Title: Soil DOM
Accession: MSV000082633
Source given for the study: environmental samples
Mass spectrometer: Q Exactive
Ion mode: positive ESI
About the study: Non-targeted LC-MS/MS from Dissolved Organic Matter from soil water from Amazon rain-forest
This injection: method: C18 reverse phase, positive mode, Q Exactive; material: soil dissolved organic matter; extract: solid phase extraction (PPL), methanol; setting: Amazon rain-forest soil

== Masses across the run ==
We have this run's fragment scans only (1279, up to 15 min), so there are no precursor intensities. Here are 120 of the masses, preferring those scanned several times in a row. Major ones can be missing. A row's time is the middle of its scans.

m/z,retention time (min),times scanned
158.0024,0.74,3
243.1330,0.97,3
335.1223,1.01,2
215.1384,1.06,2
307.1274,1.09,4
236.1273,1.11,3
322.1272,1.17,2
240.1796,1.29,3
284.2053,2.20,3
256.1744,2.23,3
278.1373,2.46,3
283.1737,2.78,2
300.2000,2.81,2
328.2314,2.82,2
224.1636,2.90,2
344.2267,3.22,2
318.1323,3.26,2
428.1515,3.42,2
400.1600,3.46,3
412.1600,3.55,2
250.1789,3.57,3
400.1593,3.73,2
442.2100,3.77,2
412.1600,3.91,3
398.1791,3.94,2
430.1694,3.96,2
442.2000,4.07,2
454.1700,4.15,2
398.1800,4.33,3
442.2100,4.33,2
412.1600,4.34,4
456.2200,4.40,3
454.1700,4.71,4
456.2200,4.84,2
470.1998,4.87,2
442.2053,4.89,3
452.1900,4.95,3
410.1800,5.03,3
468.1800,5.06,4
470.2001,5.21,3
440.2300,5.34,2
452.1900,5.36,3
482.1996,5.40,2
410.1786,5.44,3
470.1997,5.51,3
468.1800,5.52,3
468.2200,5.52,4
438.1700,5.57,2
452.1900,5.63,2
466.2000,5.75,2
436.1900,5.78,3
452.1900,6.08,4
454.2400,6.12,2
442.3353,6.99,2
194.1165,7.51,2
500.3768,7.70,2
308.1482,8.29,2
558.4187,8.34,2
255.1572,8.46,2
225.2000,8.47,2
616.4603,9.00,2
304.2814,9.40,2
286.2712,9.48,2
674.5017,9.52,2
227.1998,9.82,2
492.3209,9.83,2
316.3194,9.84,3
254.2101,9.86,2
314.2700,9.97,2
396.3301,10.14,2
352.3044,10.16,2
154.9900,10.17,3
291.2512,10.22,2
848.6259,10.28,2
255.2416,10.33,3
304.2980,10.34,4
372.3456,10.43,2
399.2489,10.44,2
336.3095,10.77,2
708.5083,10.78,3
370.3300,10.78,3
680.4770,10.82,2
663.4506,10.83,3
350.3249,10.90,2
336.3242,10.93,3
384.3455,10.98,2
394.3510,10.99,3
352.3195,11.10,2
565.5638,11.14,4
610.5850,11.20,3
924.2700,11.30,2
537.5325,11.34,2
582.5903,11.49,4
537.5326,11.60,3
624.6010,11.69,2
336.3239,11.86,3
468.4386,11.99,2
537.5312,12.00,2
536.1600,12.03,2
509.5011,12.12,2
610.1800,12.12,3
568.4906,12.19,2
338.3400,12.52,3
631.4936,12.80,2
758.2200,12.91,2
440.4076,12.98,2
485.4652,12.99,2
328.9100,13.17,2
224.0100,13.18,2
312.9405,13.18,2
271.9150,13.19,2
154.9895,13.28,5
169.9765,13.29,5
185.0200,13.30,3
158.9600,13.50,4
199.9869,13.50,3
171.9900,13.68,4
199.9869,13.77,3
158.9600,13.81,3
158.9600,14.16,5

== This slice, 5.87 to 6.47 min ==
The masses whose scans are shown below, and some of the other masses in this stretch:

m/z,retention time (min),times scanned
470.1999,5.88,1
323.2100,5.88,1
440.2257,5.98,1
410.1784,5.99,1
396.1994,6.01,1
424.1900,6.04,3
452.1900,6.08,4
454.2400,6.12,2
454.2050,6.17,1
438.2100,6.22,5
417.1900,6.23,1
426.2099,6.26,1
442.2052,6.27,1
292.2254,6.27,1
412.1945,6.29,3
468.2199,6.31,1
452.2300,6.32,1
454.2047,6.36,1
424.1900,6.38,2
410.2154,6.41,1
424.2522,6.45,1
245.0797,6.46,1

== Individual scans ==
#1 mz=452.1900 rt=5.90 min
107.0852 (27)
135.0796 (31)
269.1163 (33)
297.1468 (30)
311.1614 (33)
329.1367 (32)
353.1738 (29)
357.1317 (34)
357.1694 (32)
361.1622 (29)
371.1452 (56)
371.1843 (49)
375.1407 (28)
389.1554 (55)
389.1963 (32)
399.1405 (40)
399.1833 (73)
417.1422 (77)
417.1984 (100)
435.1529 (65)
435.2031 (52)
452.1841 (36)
Likely formula C22H26O9 ([M+NH4]+, ion C22H30NO9+).

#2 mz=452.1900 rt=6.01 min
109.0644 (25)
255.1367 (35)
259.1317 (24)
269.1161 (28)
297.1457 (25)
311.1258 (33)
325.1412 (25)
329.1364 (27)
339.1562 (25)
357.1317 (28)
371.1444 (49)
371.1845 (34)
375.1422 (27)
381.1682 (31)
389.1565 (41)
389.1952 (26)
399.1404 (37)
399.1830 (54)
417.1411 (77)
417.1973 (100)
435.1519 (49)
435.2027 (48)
Likely formula C22H26O9 ([M+NH4]+, ion C22H30NO9+).

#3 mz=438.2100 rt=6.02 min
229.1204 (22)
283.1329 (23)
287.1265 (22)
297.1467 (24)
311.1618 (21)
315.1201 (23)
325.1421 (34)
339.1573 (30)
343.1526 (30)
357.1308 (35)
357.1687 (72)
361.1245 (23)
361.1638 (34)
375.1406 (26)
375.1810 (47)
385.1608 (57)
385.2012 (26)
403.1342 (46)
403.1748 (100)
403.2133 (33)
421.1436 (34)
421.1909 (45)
Likely formula C22H28O8 ([M+NH4]+, ion C22H32NO8+).

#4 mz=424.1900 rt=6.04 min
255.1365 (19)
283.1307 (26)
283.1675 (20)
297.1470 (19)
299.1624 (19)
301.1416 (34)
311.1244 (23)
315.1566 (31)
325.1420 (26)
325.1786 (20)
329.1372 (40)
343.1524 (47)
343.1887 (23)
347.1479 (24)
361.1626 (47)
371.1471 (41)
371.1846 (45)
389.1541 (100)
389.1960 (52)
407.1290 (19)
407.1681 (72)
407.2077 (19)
Likely metal adduct ion. This scan alone may not settle the call. Estimated probability 0.71.

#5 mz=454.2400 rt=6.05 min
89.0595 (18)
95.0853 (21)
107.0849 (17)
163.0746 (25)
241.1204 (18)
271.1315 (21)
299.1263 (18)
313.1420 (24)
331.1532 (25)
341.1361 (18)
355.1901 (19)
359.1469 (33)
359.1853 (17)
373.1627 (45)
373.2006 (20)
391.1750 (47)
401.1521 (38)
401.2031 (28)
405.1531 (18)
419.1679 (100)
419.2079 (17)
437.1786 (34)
Ion formula C23H36NO8+; adduct and structure open.

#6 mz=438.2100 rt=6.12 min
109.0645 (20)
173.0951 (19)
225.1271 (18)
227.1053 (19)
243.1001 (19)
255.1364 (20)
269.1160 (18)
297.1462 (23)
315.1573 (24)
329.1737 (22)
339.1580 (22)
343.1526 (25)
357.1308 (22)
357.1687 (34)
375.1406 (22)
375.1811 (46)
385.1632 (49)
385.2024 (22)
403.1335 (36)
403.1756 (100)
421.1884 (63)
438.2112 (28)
Likely formula C22H28O8 ([M+NH4]+, ion C22H32NO8+). Estimated probability 0.93.

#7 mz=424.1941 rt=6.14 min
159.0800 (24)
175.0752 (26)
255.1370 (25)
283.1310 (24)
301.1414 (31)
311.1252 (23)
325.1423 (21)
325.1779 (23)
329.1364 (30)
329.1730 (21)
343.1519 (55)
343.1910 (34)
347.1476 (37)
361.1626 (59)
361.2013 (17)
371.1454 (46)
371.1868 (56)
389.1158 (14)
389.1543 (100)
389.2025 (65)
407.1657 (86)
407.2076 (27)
Likely formula C21H26O8 ([M+NH4]+, ion C21H30NO8+).

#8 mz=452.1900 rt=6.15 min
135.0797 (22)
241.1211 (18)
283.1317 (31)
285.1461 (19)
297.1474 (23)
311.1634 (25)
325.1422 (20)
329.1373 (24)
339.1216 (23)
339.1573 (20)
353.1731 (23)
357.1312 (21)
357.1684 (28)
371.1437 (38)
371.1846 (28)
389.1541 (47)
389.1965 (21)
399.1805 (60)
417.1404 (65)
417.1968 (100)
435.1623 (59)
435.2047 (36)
Ion formula probably C22H30NO9+. This scan alone may not settle the call.

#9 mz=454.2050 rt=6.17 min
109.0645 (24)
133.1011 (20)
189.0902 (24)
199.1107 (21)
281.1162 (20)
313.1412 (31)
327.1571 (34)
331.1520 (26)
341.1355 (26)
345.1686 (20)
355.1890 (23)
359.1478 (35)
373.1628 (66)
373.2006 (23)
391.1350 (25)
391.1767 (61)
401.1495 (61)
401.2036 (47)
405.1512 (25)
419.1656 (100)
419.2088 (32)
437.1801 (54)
Ion formula C22H32NO9+; adduct and structure open. Estimated probability 1.00.

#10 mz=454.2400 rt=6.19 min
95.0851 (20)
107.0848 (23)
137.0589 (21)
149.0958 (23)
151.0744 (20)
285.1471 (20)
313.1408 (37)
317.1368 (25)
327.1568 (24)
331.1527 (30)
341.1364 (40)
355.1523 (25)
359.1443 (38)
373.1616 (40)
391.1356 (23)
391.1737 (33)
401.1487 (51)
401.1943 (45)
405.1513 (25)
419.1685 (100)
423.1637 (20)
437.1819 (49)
Likely formula C23H32O8 ([M+NH4]+, ion C23H36NO8+).

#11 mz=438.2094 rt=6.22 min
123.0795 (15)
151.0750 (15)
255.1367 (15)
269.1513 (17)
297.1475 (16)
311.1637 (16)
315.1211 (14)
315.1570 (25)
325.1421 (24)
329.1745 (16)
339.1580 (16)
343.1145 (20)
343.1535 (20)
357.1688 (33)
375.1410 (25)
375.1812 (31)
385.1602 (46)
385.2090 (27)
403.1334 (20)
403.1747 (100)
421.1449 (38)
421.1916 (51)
Ion formula C22H32NO8+; adduct and structure open.

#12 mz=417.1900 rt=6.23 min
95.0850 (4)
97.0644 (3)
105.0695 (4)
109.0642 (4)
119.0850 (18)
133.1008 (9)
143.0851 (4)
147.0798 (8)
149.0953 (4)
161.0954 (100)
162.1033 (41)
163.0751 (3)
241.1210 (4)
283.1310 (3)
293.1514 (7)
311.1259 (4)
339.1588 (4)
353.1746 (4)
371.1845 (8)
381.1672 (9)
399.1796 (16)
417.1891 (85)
Losses from the precursor: H2O to 399.1796. Ion formula probably C23H29O7+. Possibly formed in the source. Estimated probability 0.59.

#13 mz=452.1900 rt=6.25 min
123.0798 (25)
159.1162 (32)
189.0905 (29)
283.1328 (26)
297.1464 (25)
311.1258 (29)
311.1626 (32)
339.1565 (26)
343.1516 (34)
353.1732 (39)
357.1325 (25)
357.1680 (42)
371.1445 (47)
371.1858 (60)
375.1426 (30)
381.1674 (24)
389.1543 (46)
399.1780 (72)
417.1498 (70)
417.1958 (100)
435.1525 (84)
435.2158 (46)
Ion formula probably C22H30NO9+. This scan alone may not settle the call.

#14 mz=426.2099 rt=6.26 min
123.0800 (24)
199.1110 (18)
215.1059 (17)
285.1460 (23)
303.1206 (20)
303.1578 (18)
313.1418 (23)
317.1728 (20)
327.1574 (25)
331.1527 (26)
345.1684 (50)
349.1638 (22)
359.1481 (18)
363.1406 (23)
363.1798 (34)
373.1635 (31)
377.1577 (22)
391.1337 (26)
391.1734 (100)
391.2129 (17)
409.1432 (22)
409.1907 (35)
Likely formula C21H28O8 ([M+NH4]+, ion C21H32NO8+). Estimated probability 0.94.

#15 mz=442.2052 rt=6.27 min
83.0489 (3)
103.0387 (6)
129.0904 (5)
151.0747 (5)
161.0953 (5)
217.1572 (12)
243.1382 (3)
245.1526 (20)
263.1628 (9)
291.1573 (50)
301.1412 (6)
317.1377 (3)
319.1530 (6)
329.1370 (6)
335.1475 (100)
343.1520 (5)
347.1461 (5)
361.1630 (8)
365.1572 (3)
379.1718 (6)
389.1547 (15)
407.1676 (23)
Losses from the precursor: H2O + NH3 to 407.1676. Likely formula C21H28O9 ([M+NH4]+, ion C21H32NO9+). Estimated probability 0.80.

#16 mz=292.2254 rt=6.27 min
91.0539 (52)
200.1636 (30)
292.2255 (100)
Likely formula C18H30NO2 ([M]+, ion C18H30NO2+). Estimated probability 0.86. Likely class: Benzene and substituted derivatives.
Chance of each structure: C[N+](C)(CCCCCCCCC(=O)O)Cc1ccccc1 as [M]+ (in silico): 0.16; 11-(benzylamino)undecanoic acid, O=C(O)CCCCCCCCCCNCc1ccccc1 as [M+H]+: 0.04; not listed: 0.80

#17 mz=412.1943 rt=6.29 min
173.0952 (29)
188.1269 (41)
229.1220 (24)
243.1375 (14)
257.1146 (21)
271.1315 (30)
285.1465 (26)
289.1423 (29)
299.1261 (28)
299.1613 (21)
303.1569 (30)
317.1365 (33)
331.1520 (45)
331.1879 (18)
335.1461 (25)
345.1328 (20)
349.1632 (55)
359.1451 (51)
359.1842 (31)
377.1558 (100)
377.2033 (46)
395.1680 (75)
Losses from the precursor: NH3 to 395.1680. Ion formula C20H30NO8+; adduct and structure open. This scan alone may not settle the call. Estimated probability 0.97.

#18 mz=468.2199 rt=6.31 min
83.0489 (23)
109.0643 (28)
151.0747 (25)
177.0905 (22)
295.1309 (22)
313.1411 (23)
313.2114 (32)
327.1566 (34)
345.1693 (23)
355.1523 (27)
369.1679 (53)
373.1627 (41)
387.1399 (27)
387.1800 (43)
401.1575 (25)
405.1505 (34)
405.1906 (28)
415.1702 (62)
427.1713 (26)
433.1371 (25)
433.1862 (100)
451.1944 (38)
Losses from the precursor: NH3 to 451.1944. Likely formula C23H30O9 ([M+NH4]+, ion C23H34NO9+). This scan alone may not settle the call. Estimated probability 0.92.

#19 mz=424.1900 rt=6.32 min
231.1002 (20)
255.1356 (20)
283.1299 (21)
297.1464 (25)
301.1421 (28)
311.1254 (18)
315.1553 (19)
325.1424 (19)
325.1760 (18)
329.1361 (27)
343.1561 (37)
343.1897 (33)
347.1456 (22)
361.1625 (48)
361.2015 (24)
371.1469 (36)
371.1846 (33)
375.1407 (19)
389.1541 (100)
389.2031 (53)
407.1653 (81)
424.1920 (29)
Likely metal adduct ion. This scan alone may not settle the call. Estimated probability 0.71.

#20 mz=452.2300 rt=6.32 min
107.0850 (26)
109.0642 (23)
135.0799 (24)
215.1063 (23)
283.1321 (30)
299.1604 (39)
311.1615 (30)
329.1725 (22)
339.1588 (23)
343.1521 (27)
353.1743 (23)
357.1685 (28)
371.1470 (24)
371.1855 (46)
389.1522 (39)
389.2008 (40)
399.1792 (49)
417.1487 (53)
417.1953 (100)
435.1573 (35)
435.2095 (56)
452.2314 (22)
Small ions: 135.0799 C9H11O+, 109.0642 C7H9O+, 107.0850 C8H11+.

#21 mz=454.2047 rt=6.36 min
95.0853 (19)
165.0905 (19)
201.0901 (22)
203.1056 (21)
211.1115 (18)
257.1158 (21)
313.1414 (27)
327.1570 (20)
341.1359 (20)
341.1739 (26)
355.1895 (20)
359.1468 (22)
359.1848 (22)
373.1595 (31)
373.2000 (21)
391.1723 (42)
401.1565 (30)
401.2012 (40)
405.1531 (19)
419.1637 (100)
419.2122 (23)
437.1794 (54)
Losses from the precursor: NH3 to 437.1794. Likely formula C22H28O9 ([M+NH4]+, ion C22H32NO9+). Estimated probability 0.95.

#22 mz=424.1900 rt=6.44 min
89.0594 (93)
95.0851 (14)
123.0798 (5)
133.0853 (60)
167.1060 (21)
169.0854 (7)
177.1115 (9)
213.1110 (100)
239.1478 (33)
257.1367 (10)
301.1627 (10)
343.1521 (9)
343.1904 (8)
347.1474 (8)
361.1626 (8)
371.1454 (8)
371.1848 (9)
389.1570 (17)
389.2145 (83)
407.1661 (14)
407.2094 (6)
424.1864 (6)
Small ions: 169.0854 C9H13O3+, 167.1060 C10H15O2+, 133.0853 C6H13O3+, 95.0851 C7H11+, 89.0594 C4H9O2+.

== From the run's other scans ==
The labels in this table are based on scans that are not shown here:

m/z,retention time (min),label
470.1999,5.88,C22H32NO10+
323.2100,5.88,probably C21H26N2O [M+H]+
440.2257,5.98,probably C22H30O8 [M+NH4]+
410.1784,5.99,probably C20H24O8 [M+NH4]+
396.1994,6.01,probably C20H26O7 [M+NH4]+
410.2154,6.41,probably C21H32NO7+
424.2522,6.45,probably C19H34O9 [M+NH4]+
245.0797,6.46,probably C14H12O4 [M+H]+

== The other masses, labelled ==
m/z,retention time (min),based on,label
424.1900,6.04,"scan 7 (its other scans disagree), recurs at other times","probably C21H26O8 [M+NH4]+ (perhaps background, or a peak's tail)"
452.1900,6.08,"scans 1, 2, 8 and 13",probably C22H26O9 [M+NH4]+
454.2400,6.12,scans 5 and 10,probably C23H32O8 [M+NH4]+
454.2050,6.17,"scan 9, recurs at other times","C22H32NO9+ (perhaps background, or a peak's tail)"
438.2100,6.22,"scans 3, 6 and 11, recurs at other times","probably C22H28O8 [M+NH4]+ (perhaps background, or a peak's tail)"
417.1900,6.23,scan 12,tentatively C23H29O7+
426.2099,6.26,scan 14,probably C21H28O8 [M+NH4]+
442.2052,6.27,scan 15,probably C21H28O9 [M+NH4]+
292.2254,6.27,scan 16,probably C18H30NO2 [M]+
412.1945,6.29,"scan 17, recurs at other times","probably C20H30NO8+ (perhaps background, or a peak's tail)"
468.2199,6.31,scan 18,probably C23H30O9 [M+NH4]+
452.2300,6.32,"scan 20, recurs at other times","unknown (perhaps background, or a peak's tail)"
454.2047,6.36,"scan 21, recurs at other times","probably C22H28O9 [M+NH4]+ (perhaps background, or a peak's tail)"
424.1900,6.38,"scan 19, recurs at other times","probably a metal adduct ion (perhaps background, or a peak's tail)"